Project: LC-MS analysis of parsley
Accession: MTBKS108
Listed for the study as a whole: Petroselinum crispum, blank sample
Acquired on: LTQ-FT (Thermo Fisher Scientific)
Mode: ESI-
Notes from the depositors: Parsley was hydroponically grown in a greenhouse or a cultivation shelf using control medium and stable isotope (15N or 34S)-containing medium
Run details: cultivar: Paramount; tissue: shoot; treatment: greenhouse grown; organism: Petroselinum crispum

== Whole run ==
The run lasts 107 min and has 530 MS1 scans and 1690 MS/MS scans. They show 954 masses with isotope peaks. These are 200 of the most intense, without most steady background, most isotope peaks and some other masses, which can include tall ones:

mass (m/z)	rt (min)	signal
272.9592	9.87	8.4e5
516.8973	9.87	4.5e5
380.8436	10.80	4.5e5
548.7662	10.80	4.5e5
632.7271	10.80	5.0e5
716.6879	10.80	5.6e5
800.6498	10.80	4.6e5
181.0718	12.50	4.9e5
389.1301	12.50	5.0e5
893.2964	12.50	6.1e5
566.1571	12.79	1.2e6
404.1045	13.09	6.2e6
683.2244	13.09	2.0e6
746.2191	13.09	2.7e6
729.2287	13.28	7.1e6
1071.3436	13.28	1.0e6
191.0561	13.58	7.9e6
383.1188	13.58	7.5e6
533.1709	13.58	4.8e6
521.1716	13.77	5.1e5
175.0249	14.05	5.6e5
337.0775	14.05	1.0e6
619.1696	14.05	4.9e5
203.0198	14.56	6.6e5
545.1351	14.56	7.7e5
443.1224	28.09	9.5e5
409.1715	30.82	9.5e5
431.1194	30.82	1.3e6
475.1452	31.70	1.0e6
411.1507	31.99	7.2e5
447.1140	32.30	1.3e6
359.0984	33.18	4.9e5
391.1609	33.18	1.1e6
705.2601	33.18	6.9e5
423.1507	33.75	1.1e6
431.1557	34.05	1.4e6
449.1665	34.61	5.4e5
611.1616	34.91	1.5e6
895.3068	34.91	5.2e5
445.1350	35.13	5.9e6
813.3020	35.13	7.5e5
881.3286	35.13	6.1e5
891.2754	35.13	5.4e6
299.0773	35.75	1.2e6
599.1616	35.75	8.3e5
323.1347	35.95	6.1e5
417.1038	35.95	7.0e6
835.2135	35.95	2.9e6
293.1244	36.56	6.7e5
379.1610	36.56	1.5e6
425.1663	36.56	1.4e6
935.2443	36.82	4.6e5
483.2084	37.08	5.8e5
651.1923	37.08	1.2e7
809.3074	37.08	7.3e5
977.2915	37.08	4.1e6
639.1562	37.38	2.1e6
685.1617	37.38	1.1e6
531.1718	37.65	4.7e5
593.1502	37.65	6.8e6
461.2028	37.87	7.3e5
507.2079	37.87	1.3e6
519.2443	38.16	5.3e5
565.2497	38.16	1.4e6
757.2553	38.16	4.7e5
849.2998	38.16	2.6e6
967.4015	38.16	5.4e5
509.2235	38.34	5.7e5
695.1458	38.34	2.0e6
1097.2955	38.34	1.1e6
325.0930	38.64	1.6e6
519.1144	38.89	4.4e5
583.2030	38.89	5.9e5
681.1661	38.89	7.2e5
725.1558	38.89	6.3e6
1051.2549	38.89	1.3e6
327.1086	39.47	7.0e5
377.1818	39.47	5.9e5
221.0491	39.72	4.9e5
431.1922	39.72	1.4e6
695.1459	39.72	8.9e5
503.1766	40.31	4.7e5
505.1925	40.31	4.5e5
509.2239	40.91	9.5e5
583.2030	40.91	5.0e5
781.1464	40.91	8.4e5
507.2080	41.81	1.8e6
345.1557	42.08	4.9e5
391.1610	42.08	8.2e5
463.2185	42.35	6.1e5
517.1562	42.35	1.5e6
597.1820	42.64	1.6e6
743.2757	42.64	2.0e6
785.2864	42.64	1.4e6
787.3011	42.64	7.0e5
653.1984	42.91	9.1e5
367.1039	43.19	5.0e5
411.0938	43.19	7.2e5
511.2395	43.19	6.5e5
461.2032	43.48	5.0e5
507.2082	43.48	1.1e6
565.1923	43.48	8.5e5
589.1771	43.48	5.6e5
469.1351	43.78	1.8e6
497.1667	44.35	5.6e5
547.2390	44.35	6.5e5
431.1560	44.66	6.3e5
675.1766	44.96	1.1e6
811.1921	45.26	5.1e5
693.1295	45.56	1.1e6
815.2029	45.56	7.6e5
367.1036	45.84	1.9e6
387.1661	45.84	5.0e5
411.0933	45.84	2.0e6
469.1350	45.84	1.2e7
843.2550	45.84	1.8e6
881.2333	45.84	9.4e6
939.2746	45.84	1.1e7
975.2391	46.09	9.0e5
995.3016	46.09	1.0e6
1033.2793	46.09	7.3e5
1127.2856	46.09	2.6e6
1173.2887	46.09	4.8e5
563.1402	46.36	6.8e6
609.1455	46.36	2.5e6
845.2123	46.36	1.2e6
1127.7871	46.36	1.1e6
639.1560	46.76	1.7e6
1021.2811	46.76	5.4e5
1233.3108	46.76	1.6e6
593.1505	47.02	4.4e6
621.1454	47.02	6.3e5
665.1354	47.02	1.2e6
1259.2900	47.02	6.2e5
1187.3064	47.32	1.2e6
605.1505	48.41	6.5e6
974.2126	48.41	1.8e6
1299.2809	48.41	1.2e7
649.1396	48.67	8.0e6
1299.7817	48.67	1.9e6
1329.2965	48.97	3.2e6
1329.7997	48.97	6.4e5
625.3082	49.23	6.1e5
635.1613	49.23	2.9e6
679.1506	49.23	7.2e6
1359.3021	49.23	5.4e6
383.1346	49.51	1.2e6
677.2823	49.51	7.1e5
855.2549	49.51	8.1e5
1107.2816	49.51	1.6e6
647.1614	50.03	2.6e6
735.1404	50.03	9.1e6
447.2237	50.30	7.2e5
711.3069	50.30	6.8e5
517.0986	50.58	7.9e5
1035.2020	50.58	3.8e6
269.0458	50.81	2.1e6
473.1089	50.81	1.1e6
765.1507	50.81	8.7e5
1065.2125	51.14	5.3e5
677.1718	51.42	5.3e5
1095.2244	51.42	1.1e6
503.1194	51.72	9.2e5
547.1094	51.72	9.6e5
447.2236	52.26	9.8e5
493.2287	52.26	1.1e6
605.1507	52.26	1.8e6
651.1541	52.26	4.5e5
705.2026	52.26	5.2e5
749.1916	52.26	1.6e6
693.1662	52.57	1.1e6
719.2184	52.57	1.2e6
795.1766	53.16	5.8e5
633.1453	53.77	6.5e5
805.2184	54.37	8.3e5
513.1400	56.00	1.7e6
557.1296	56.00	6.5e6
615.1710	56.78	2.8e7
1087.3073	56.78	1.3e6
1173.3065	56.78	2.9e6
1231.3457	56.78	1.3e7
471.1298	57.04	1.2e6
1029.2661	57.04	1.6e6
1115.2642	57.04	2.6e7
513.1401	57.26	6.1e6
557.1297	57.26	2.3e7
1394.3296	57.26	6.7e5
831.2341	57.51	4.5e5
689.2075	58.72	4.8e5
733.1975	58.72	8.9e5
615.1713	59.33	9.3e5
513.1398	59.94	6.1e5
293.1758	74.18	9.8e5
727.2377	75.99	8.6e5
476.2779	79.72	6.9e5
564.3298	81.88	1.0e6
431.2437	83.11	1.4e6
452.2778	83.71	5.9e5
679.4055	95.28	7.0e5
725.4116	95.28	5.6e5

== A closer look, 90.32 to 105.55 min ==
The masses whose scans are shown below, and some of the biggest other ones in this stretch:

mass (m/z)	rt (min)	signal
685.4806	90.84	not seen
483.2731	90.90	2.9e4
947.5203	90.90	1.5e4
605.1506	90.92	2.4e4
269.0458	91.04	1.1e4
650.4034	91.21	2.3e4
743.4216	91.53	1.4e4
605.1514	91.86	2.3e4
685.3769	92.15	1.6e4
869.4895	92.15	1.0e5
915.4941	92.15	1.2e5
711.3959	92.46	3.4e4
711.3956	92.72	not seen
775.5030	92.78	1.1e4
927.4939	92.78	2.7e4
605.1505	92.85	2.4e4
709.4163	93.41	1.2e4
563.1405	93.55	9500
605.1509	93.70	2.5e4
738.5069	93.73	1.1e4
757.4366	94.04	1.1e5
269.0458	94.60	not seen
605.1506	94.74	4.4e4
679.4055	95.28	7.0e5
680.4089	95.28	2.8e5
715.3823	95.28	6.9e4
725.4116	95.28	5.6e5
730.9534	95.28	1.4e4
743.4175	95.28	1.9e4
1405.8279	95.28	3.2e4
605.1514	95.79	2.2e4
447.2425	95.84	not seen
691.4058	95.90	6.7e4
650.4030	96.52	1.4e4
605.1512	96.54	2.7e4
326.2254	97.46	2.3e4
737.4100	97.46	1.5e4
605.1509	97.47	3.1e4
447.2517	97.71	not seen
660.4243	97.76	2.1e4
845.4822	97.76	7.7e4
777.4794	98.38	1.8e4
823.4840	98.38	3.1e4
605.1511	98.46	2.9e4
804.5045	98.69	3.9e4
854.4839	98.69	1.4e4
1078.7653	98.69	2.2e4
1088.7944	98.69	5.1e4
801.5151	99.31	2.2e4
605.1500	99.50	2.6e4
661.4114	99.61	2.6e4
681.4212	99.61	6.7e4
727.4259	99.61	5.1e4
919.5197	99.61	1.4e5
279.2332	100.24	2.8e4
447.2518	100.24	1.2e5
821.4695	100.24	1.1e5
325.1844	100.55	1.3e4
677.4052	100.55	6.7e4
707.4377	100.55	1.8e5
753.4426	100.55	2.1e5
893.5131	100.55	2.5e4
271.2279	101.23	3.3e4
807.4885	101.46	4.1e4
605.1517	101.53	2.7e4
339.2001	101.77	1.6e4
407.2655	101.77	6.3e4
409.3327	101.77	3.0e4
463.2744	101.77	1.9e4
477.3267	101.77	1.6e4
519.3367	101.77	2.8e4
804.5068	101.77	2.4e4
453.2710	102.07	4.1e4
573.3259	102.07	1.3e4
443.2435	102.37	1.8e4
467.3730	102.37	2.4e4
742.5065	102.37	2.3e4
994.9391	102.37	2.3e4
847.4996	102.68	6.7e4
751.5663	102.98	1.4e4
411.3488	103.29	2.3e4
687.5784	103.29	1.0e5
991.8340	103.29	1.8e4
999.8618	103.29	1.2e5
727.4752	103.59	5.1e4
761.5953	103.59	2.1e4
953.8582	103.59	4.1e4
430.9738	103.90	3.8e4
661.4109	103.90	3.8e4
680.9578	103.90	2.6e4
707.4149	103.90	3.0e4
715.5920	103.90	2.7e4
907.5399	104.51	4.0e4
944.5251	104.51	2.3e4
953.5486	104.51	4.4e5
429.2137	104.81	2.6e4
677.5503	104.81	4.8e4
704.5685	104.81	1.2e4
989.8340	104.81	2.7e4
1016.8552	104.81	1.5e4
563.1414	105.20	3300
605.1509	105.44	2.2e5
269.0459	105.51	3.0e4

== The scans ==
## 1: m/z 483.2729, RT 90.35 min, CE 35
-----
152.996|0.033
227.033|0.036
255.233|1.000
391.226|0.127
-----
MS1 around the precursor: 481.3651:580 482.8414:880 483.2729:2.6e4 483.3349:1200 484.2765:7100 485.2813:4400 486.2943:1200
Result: lysophosphatidylglycerol; LPG 16:0; C22H45O9P; [M-H]-. The spectrum gives chain length, not branching or attachment site.
Peaks:
391.226 = C19H36O6P- (C3H8O3 lost)
255.233 = C16H31O2-

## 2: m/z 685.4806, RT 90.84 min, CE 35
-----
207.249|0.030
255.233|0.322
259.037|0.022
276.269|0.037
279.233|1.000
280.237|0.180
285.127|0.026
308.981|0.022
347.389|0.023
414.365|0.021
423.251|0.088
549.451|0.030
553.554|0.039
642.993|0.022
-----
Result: [M-H]- of C38H71O8P: CCCCCC=CCC=CCCCCCCCC(=O)OC(COC(=O)CCCCCCCCCCCCCCC)COP(=O)(O)OC, or an isomer much like it. Confidence 0.92.
Ranked candidates for C38H71O8P [M-H]-:
0.07 CCCCCC=CCC=CCCCCCCCC(=O)OC(COC(=O)CCCCCCCCCCCCCCC)COP(=O)(O)OC
0.05 CCCCCCCC=CCCCCCCCC(=O)OCC(COP(=O)(O)OC)OC(=O)CCCCCCCC=CCCCCCCC
0.04 CCCCCCC=CCC=CCCCCCCCC(=O)OC(COC(=O)CCCCCCCCCCCCCC)COP(=O)(O)OC
0.03 CCCCCC=CCC=CCCCCCCCC(=O)OCC(COP(=O)(O)OC)OC(=O)CCCCCCCCCCCCCCC (in silico)
0.81 other
Peaks:
423.251 = C20H40O7P-
279.233 = C18H31O2-
255.233 = C16H31O2-

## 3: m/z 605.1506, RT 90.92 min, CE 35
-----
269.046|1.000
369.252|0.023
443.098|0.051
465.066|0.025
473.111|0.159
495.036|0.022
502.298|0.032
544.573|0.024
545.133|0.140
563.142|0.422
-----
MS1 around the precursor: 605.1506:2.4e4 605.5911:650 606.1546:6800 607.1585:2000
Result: Composition C28H29O15-; not identified further. Confidence 1.00.
Peaks:
563.142 = C26H27O14- (C2H2O lost)
545.133 = C26H25O13- (C2H4O2 lost)
473.111 = C23H21O11-
443.098 = C22H19O10-
269.046 = C15H9O5-

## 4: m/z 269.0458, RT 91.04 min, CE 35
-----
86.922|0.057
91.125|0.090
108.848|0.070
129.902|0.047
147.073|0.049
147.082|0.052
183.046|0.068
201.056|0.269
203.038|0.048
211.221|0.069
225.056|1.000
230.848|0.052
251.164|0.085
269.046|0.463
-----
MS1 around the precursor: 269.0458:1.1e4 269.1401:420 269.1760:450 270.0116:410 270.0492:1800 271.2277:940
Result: C15H9O5-; most likely C15H10O5 as [M-H]-. No structure assigned. Confidence 0.90.
Ranked candidates for C15H10O5 [M-H]-:
0.20 2'-Hydroxydaidzein, O=c1c(-c2ccc(O)cc2O)coc2cc(O)ccc12
0.14 Rheinanthrone, O=C(O)c1cc(O)c2c(c1)Cc1cccc(O)c1C2=O
0.07 3,5,7-trihydroxy-2-(4-hydroxyphenyl)inden-1-one, O=C1C(c2ccc(O)cc2)=C(O)c2cc(O)cc(O)c21
0.59 other
Peaks:
269.046 = C15H9O5- (precursor)
225.056 = C14H9O3- (CO2 lost)
183.046 = C12H7O2- (C3H2O3 lost)

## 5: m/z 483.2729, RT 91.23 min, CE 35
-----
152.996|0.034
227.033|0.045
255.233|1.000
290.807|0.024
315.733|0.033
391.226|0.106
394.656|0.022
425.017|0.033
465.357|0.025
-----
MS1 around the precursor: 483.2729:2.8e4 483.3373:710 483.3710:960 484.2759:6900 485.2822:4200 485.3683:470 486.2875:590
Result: Lipid: LPG 16:0 (C22H45O9P, [M-H]-).
Peaks:
391.226 = C19H36O6P- (C3H8O3 lost)
255.233 = C16H31O2-
227.033 = C6H12O7P-

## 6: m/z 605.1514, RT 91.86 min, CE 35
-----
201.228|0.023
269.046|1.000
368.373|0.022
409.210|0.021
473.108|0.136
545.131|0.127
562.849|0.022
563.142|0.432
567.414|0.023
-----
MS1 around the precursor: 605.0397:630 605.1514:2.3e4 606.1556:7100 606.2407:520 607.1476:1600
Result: Composition C28H29O15-; not identified further. Confidence 1.00.
Peaks:
563.142 = C26H27O14- (C2H2O lost)
545.131 = C26H25O13- (C2H4O2 lost)
473.108 = C23H21O11-
269.046 = C15H9O5-

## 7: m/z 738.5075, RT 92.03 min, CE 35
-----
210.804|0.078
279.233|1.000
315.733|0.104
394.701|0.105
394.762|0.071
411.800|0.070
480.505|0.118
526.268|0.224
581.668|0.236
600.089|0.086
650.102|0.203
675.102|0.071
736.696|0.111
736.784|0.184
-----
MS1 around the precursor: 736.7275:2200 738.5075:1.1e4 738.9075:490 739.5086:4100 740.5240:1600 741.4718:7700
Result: Tentatively the lipid PE 36:4 (C41H74NO8P, [M-H]-). Confidence 0.64.
Peaks:
526.268 = C27H43O8P-•
279.233 = C18H31O2-

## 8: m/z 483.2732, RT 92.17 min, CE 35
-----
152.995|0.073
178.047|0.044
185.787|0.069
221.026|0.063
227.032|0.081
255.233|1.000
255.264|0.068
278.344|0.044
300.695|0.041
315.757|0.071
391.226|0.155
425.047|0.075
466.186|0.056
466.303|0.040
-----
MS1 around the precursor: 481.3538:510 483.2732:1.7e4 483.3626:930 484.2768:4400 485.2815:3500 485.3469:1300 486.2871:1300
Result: Level 3: LPG 16:0 | C22H45O9P | [M-H]-.
Peaks:
391.226 = C19H36O6P- (C3H8O3 lost)
255.233 = C16H31O2-
227.032 = C6H12O7P-
152.995 = C3H6O5P-

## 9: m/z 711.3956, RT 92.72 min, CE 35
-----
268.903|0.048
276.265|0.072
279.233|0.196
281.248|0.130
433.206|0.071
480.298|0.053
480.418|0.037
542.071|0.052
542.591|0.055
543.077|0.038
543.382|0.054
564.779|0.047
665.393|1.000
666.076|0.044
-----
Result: Composition C37H59O13-; not identified further. Confidence 0.96.
Peaks:
665.393 = C36H57O11- (CH2O2 lost)
433.206 = C20H33O10-
281.248 = C18H33O2-
279.233 = C18H31O2-

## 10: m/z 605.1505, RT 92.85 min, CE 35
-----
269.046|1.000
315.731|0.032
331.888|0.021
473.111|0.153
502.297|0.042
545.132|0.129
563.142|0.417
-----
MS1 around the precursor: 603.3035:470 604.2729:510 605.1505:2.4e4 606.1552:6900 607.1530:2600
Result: Composition C28H29O15-; not identified further. Confidence 1.00.
Peaks:
563.142 = C26H27O14- (C2H2O lost)
545.132 = C26H25O13- (C2H4O2 lost)
473.111 = C23H21O11-
269.046 = C15H9O5-

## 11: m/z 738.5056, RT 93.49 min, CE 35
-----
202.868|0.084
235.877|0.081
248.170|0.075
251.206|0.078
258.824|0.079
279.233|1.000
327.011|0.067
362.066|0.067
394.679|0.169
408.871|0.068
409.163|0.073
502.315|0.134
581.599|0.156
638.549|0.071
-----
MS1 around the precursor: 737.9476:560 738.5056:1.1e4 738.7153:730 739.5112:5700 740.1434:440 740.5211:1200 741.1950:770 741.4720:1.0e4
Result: C41H73NO8P-; most likely C41H74NO8P as [M-H]-. No structure assigned. Confidence 0.92. Class: Glycerophospholipids. A better scan would help confirm this.
Peaks:
279.233 = C18H31O2-

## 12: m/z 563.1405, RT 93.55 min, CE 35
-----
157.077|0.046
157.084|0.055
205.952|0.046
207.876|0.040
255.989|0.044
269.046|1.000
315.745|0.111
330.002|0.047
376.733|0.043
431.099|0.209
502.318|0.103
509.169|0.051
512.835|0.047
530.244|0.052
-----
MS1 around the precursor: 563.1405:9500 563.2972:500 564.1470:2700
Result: Composition C26H27O14-; not identified further. Confidence 0.99.
Ranked candidates for C26H28O14 [M-H]-:
0.06 Apiin, O=c1cc(-c2ccc(O)cc2)oc2cc(OC3OC(CO)C(O)C(O)C3OC3OCC(O)(CO)C3O)cc(O)c12
0.04 O=c1cc(-c2ccc(O)cc2)oc2cc(OC3OC(CO)C(OC4OCC(O)(CO)C4O)C(O)C3O)cc(O)c12
0.03 O=c1cc(-c2ccc(O)cc2)oc2cc(OC3OC(CO)C(O)C(O)C3OC3OCC(O)C(O)C3O)cc(O)c12
0.87 other
Peaks:
431.099 = C21H19O10-
269.046 = C15H9O5-

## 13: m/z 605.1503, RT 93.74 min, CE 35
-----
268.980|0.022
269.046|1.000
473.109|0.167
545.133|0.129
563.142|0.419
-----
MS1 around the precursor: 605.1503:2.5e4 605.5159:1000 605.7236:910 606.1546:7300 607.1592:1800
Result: Composition C28H29O15-; not identified further. Confidence 1.00.
Peaks:
563.142 = C26H27O14- (C2H2O lost)
473.109 = C23H21O11-
269.046 = C15H9O5-

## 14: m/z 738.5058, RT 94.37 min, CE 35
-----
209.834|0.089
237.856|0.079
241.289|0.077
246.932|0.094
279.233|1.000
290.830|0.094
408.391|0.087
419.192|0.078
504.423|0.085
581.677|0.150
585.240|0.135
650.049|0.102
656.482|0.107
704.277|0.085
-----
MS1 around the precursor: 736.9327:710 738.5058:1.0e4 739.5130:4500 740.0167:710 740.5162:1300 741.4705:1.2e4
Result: C41H73NO8P-; most likely C41H74NO8P as [M-H]-. No structure assigned. Confidence 0.87. Class: Glycerophospholipids. A better scan would help confirm this.
Peaks:
656.482 = C40H67NO4P-
279.233 = C18H31O2-
241.289 = C17H37-

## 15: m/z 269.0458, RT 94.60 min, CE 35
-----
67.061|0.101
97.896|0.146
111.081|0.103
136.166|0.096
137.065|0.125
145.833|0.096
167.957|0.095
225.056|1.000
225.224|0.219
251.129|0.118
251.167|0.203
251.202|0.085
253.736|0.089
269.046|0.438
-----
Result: C15H9O5-; most likely C15H10O5 as [M-H]-. No structure assigned.

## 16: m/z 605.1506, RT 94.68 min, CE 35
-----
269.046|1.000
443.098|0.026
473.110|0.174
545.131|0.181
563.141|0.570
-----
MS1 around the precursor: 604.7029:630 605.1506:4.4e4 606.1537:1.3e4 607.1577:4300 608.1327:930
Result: Composition C28H29O15-; not identified further. Confidence 1.00.
Peaks:
563.141 = C26H27O14- (C2H2O lost)
545.131 = C26H25O13- (C2H4O2 lost)
473.110 = C23H21O11-
269.046 = C15H9O5-

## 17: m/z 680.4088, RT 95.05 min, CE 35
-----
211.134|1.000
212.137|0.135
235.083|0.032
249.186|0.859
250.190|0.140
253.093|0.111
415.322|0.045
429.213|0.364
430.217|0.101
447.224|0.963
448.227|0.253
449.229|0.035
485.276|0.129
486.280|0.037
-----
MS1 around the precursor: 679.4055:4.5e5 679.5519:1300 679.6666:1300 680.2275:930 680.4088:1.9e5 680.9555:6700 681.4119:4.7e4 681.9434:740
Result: No confident match or formula.

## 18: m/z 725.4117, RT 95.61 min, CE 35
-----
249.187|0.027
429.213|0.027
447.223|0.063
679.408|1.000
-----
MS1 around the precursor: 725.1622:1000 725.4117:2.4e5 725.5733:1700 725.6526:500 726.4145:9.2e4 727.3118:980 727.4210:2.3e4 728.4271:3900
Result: Best ion formula, uncertain: C38H61O13-. Confidence 0.57.
Peaks:
679.408 = C37H59O11- (CH2O2 lost)
447.223 = C21H35O10-

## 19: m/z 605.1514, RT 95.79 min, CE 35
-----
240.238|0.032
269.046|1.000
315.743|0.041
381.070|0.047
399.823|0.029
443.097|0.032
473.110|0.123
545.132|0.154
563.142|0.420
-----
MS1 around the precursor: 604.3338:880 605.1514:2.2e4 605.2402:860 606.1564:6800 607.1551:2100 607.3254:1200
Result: Composition C28H29O15-; not identified further. Confidence 1.00.
Peaks:
563.142 = C26H27O14- (C2H2O lost)
545.132 = C26H25O13- (C2H4O2 lost)
473.110 = C23H21O11-
269.046 = C15H9O5-

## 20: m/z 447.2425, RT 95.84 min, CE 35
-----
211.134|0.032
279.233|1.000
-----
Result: Best ion formula, uncertain: C22H39O7S-. Confidence 0.74.
Peaks:
279.233 = C18H31O2-

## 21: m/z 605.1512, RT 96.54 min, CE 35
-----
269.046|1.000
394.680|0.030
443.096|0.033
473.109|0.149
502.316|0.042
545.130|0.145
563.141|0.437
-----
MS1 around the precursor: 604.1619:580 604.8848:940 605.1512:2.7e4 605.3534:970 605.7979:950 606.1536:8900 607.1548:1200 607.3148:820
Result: Composition C28H29O15-; not identified further. Confidence 1.00.
Peaks:
563.141 = C26H27O14- (C2H2O lost)
545.130 = C26H25O13- (C2H4O2 lost)
473.109 = C23H21O11-
269.046 = C15H9O5-

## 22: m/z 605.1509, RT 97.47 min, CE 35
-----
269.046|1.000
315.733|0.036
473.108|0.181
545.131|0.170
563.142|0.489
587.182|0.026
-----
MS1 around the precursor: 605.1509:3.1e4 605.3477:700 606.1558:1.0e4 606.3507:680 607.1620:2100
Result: Composition C28H29O15-; not identified further. Confidence 1.00.
Peaks:
563.142 = C26H27O14- (C2H2O lost)
545.131 = C26H25O13- (C2H4O2 lost)
473.108 = C23H21O11-
269.046 = C15H9O5-

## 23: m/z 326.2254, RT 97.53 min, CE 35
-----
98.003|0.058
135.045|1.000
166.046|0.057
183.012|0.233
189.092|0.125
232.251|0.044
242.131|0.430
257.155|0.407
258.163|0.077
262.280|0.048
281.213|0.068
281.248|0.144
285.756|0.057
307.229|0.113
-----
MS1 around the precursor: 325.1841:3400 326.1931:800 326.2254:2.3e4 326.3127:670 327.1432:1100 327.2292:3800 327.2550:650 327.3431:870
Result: Ranked ion formulas (unconfirmed): C18H33NO2P- 0.28.

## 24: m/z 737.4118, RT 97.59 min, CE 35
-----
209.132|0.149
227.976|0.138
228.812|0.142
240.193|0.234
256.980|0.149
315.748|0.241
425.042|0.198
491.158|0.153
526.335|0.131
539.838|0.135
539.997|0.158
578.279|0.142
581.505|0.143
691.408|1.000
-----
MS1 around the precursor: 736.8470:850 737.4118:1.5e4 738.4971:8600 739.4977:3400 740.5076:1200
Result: Best ion formula, uncertain: C39H61O13-. Some main peaks are unassigned, so the spectrum may be mixed.

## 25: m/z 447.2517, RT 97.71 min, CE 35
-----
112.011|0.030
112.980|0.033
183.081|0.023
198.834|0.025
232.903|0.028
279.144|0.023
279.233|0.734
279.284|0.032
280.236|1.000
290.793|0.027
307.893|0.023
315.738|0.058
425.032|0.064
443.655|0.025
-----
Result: Best ion formula, uncertain: C22H40O7P-.

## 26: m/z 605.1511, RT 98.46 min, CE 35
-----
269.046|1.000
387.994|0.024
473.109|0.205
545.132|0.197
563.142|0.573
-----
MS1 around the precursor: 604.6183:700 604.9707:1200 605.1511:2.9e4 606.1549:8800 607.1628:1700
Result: Composition C28H29O15-; not identified further. Confidence 1.00.
Peaks:
563.142 = C26H27O14- (C2H2O lost)
545.132 = C26H25O13- (C2H4O2 lost)
473.109 = C23H21O11-
269.046 = C15H9O5-

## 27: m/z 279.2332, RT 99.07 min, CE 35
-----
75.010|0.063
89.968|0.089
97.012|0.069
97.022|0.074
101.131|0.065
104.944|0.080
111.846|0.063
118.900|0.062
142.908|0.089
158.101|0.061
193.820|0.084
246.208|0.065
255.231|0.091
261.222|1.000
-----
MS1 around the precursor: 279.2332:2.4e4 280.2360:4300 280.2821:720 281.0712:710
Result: Composition C18H31O2-; not identified further. Confidence 0.90.
Peaks:
261.222 = C18H29O- (H2O lost)

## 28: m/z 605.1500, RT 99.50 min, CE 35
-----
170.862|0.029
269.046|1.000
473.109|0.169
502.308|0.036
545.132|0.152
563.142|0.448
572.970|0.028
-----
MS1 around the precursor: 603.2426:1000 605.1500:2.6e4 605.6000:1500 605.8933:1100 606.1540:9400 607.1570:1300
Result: Composition C28H29O15-; not identified further. Confidence 1.00.
Peaks:
563.142 = C26H27O14- (C2H2O lost)
545.132 = C26H25O13- (C2H4O2 lost)
473.109 = C23H21O11-
269.046 = C15H9O5-

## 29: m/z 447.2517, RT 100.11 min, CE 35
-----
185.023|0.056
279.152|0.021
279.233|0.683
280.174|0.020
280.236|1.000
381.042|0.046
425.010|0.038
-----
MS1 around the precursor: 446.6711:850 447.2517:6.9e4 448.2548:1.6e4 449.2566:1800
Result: Composition C22H40O7P-; not identified further. A better scan would help confirm this.

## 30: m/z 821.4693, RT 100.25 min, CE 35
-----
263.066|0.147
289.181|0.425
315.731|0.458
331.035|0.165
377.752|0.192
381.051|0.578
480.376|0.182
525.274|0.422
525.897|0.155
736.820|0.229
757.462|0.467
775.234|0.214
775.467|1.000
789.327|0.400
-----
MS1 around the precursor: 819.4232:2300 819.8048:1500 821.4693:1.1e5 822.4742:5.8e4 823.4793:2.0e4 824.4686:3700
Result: Best ion formula, uncertain: C44H69O14-. Some main peaks are unassigned, so the spectrum may be mixed.

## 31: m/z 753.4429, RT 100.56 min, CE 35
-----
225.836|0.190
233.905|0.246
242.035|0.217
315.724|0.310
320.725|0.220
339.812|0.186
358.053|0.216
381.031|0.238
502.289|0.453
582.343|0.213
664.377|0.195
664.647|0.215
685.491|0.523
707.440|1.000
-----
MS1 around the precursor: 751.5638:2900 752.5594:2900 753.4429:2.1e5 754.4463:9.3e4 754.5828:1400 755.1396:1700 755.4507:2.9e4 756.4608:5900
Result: Best ion formula, uncertain: C40H65O13-. Some main peaks are unassigned, so the spectrum may be mixed.

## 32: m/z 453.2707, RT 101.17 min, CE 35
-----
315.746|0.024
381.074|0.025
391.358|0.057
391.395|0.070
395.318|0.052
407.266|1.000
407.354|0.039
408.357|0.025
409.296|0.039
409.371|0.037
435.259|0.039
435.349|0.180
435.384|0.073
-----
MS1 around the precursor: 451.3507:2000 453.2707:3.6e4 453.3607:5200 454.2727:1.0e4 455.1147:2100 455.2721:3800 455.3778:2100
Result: Ranked ion formulas (unconfirmed): C21H41O10- 0.83; C22H37N4O6- 0.13. Neutral losses: CH2O2 to 407.266.

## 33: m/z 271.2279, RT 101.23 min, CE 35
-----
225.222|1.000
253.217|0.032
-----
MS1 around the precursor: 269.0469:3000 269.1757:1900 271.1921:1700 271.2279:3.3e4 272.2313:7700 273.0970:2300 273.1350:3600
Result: Composition C16H31O3-; not identified further. Confidence 1.00. Class: Fatty Acyls.
Peaks:
225.222 = C15H29O- (CH2O2 lost)

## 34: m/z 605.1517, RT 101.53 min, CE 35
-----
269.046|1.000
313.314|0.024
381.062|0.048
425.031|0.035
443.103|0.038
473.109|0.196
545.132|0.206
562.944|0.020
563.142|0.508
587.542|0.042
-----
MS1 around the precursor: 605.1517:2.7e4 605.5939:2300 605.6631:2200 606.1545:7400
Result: Composition C28H29O15-; not identified further. Confidence 1.00.
Peaks:
563.142 = C26H27O14- (C2H2O lost)
545.132 = C26H25O13- (C2H4O2 lost)
473.109 = C23H21O11-
381.062 = C20H13O8-
269.046 = C15H9O5-

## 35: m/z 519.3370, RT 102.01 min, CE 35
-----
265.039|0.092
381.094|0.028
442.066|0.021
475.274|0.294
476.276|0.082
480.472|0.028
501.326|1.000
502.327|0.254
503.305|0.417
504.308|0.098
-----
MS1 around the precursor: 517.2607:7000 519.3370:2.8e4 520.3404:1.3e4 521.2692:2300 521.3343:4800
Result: Ranked ion formulas (unconfirmed): C27H53O5P2- 0.37; C27H51O7S- 0.29. Neutral losses: H2O to 501.326.

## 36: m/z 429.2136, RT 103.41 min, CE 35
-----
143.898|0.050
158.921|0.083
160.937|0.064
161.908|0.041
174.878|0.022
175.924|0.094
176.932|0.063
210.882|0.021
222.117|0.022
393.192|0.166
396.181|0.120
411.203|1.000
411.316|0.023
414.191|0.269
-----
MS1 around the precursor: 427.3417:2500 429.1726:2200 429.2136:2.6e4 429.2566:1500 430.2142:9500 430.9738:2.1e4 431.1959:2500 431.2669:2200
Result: Ranked ion formulas (unconfirmed): C22H29N4O5- 0.64. If right, neutral C22H30N4O5, [M-H]-. If C22H29N4O5-: fragments: 411.203 C22H27N4O4-, 393.192 C22H25N4O3-. Neutral losses: H2O to 411.203, 2 H2O to 393.192.

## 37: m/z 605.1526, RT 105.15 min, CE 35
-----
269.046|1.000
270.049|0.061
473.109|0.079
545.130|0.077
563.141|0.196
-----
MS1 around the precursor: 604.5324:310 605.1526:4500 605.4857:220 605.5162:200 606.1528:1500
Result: C28H29O15-; most likely C28H30O15 as [M-H]-. No structure assigned. Confidence 0.99.
Ranked candidates for C28H30O15 [M-H]-:
0.15 6''-Acetylapiin, CC(=O)OCC1OC(Oc2cc(O)c3c(=O)cc(-c4ccc(O)cc4)oc3c2)C(OC2OCC(O)(CO)C2O)C(O)C1O
0.85 other
Peaks:
563.141 = C26H27O14- (C2H2O lost)
545.130 = C26H25O13- (C2H4O2 lost)
473.109 = C23H21O11-
269.046 = C15H9O5-

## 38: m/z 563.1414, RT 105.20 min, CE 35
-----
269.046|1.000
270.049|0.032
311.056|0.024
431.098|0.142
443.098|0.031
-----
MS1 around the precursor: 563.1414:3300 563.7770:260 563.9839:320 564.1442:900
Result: [M-H]- of Apiin (C26H28O14); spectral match. O=c1cc(-c2ccc(O)cc2)oc2cc(OC3OC(CO)C(O)C(O)C3OC3OCC(O)(CO)C3O)cc(O)c12 Regioisomers cannot be ruled out by MS2.
Peaks:
443.098 = C22H19O10-
431.098 = C21H19O10-
311.056 = C17H11O6-
269.046 = C15H9O5-

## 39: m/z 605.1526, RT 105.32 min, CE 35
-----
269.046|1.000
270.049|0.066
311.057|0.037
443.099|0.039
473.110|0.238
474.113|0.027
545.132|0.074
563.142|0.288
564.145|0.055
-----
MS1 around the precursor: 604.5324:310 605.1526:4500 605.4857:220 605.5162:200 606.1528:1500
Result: C28H29O15-; most likely C28H30O15 as [M-H]-. No structure assigned. Confidence 0.99.
Ranked candidates for C28H30O15 [M-H]-:
0.15 6''-Acetylapiin, CC(=O)OCC1OC(Oc2cc(O)c3c(=O)cc(-c4ccc(O)cc4)oc3c2)C(OC2OCC(O)(CO)C2O)C(O)C1O
0.85 other
Peaks:
563.142 = C26H27O14- (C2H2O lost)
545.132 = C26H25O13- (C2H4O2 lost)
473.110 = C23H21O11-
269.046 = C15H9O5-

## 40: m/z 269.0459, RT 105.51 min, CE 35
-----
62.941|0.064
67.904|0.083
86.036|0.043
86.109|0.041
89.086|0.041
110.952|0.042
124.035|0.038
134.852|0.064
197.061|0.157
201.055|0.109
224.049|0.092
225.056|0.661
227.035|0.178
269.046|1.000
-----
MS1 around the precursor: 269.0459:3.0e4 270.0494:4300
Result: C15H9O5-; most likely C15H10O5 as [M-H]-. No structure assigned. Confidence 0.92.
Ranked candidates for C15H10O5 [M-H]-:
0.09 Apigenin, O=c1cc(-c2ccc(O)cc2)oc2cc(O)cc(O)c12
0.06 Strepsilin, Cc1cc(O)cc2oc3cc(O)c4c(c3c12)COC4=O
0.05 Emodin, Cc1cc(O)c2c(c1)C(=O)c1cc(O)cc(O)c1C2=O
0.80 other
Peaks:
269.046 = C15H9O5- (precursor)
227.035 = C13H7O4- (C2H2O lost)
225.056 = C14H9O3- (CO2 lost)
224.049 = C14H8O3-•
197.061 = C13H9O2- (C2O3 lost)

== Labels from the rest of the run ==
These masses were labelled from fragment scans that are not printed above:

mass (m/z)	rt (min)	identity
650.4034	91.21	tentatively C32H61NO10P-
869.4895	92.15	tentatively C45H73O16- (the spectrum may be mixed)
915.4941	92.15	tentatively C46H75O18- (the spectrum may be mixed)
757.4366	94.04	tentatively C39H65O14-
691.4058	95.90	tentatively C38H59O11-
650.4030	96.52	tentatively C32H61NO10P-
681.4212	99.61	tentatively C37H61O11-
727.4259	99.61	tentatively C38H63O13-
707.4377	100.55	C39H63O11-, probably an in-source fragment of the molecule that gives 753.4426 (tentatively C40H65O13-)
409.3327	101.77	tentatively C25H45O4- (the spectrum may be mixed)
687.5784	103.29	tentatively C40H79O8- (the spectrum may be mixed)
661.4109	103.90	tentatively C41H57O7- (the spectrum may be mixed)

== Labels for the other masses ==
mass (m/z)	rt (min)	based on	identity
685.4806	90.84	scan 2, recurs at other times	CCCCCC=CCC=CCCCCCCCC(=O)OC(COC(=O)CCCCCCCCCCCCCCC)COP(=O)(O)OC or an isomer, C38H71O8P [M-H]- (not in the survey scan, so doubtful) (perhaps background, or a peak's tail)
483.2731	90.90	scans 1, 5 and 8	LPG 16:0, C22H45O9P [M-H]-
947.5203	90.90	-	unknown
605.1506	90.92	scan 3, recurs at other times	C28H29O15- (perhaps background, or a peak's tail)
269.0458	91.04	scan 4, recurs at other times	probably C15H10O5 [M-H]- (perhaps background, or a peak's tail)
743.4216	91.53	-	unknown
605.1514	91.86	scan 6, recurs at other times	C28H29O15- (perhaps background, or a peak's tail)
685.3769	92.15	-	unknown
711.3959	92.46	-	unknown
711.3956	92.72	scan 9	C37H59O13- (not in the survey scan, so doubtful)
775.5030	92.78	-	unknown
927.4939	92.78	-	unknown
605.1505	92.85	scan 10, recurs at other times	C28H29O15- (perhaps background, or a peak's tail)
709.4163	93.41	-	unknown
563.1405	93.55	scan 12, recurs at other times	C26H27O14- (perhaps background, or a peak's tail)
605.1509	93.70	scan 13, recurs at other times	C28H29O15- (perhaps background, or a peak's tail)
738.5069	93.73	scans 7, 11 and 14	tentatively PE 36:4, C41H74NO8P [M-H]-
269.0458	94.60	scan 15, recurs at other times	probably C15H10O5 [M-H]- (not in the survey scan, so doubtful) (perhaps background, or a peak's tail)
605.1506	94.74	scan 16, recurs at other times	C28H29O15- (perhaps background, or a peak's tail)
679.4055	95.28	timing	probably [M-H]- of the molecule that gives 725.4116 (tentatively C37H60O11)
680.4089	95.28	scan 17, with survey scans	probably an isotope peak of 679.4055
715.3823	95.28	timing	probably [M+Cl]- of the molecule that gives 725.4116 (tentatively C37H60O11)
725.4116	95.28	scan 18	tentatively C38H61O13-, which with 679.4055 and 715.3823 fits [M+HCOO]- of C37H60O11
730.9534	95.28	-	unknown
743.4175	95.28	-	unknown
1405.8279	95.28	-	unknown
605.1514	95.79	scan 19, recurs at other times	C28H29O15- (perhaps background, or a peak's tail)
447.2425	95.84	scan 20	tentatively C22H39O7S- (not in the survey scan, so doubtful)
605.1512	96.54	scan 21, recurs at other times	C28H29O15- (perhaps background, or a peak's tail)
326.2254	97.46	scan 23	unknown
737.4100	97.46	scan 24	tentatively C39H61O13- (the spectrum may be mixed)
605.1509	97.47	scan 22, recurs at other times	C28H29O15- (perhaps background, or a peak's tail)
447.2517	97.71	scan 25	tentatively C22H40O7P- (not in the survey scan, so doubtful)
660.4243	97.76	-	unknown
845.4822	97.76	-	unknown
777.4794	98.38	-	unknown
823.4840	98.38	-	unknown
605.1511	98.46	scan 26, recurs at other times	C28H29O15- (perhaps background, or a peak's tail)
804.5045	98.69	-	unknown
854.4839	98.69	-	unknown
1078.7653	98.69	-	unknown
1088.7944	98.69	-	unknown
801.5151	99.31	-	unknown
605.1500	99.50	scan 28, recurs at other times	C28H29O15- (perhaps background, or a peak's tail)
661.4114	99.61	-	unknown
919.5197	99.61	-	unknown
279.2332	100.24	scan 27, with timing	C18H31O2-, probably an in-source fragment of the molecule that gives 447.2518 (C22H40O7P-)
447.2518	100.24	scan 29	probably C22H40O7P-
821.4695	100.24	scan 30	tentatively C44H69O14- (the spectrum may be mixed)
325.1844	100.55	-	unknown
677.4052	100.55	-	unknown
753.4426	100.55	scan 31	tentatively C40H65O13- (the spectrum may be mixed)
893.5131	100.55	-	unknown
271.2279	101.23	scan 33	C16H31O3-
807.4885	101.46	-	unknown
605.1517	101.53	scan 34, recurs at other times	C28H29O15- (perhaps background, or a peak's tail)
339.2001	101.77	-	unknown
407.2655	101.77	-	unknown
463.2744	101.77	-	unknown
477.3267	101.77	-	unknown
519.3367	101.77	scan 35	unknown
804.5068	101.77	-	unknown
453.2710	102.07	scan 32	unknown
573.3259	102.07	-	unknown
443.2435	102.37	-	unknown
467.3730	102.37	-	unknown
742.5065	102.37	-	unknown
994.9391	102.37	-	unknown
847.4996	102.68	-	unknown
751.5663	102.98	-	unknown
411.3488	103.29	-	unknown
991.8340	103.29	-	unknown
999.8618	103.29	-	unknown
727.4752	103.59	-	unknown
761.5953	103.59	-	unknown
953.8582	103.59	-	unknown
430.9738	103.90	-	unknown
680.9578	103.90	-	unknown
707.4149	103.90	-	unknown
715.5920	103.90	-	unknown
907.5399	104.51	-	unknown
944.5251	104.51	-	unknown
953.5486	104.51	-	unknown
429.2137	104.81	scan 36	unknown
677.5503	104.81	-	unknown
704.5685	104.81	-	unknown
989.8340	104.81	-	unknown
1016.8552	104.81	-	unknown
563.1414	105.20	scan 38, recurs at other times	putatively Apiin or an isomer, C26H28O14 [M-H]- (perhaps background, or a peak's tail)
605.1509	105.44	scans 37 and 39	probably C28H30O15 [M-H]-
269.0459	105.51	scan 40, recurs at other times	probably C15H10O5 [M-H]- (perhaps background, or a peak's tail)

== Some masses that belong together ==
- At 95.28 min, 3 masses probably come from one molecule, C37H60O11: 725.4116 [M+HCOO]-, 679.4055 [M-H]- and 715.3823 [M+Cl]-.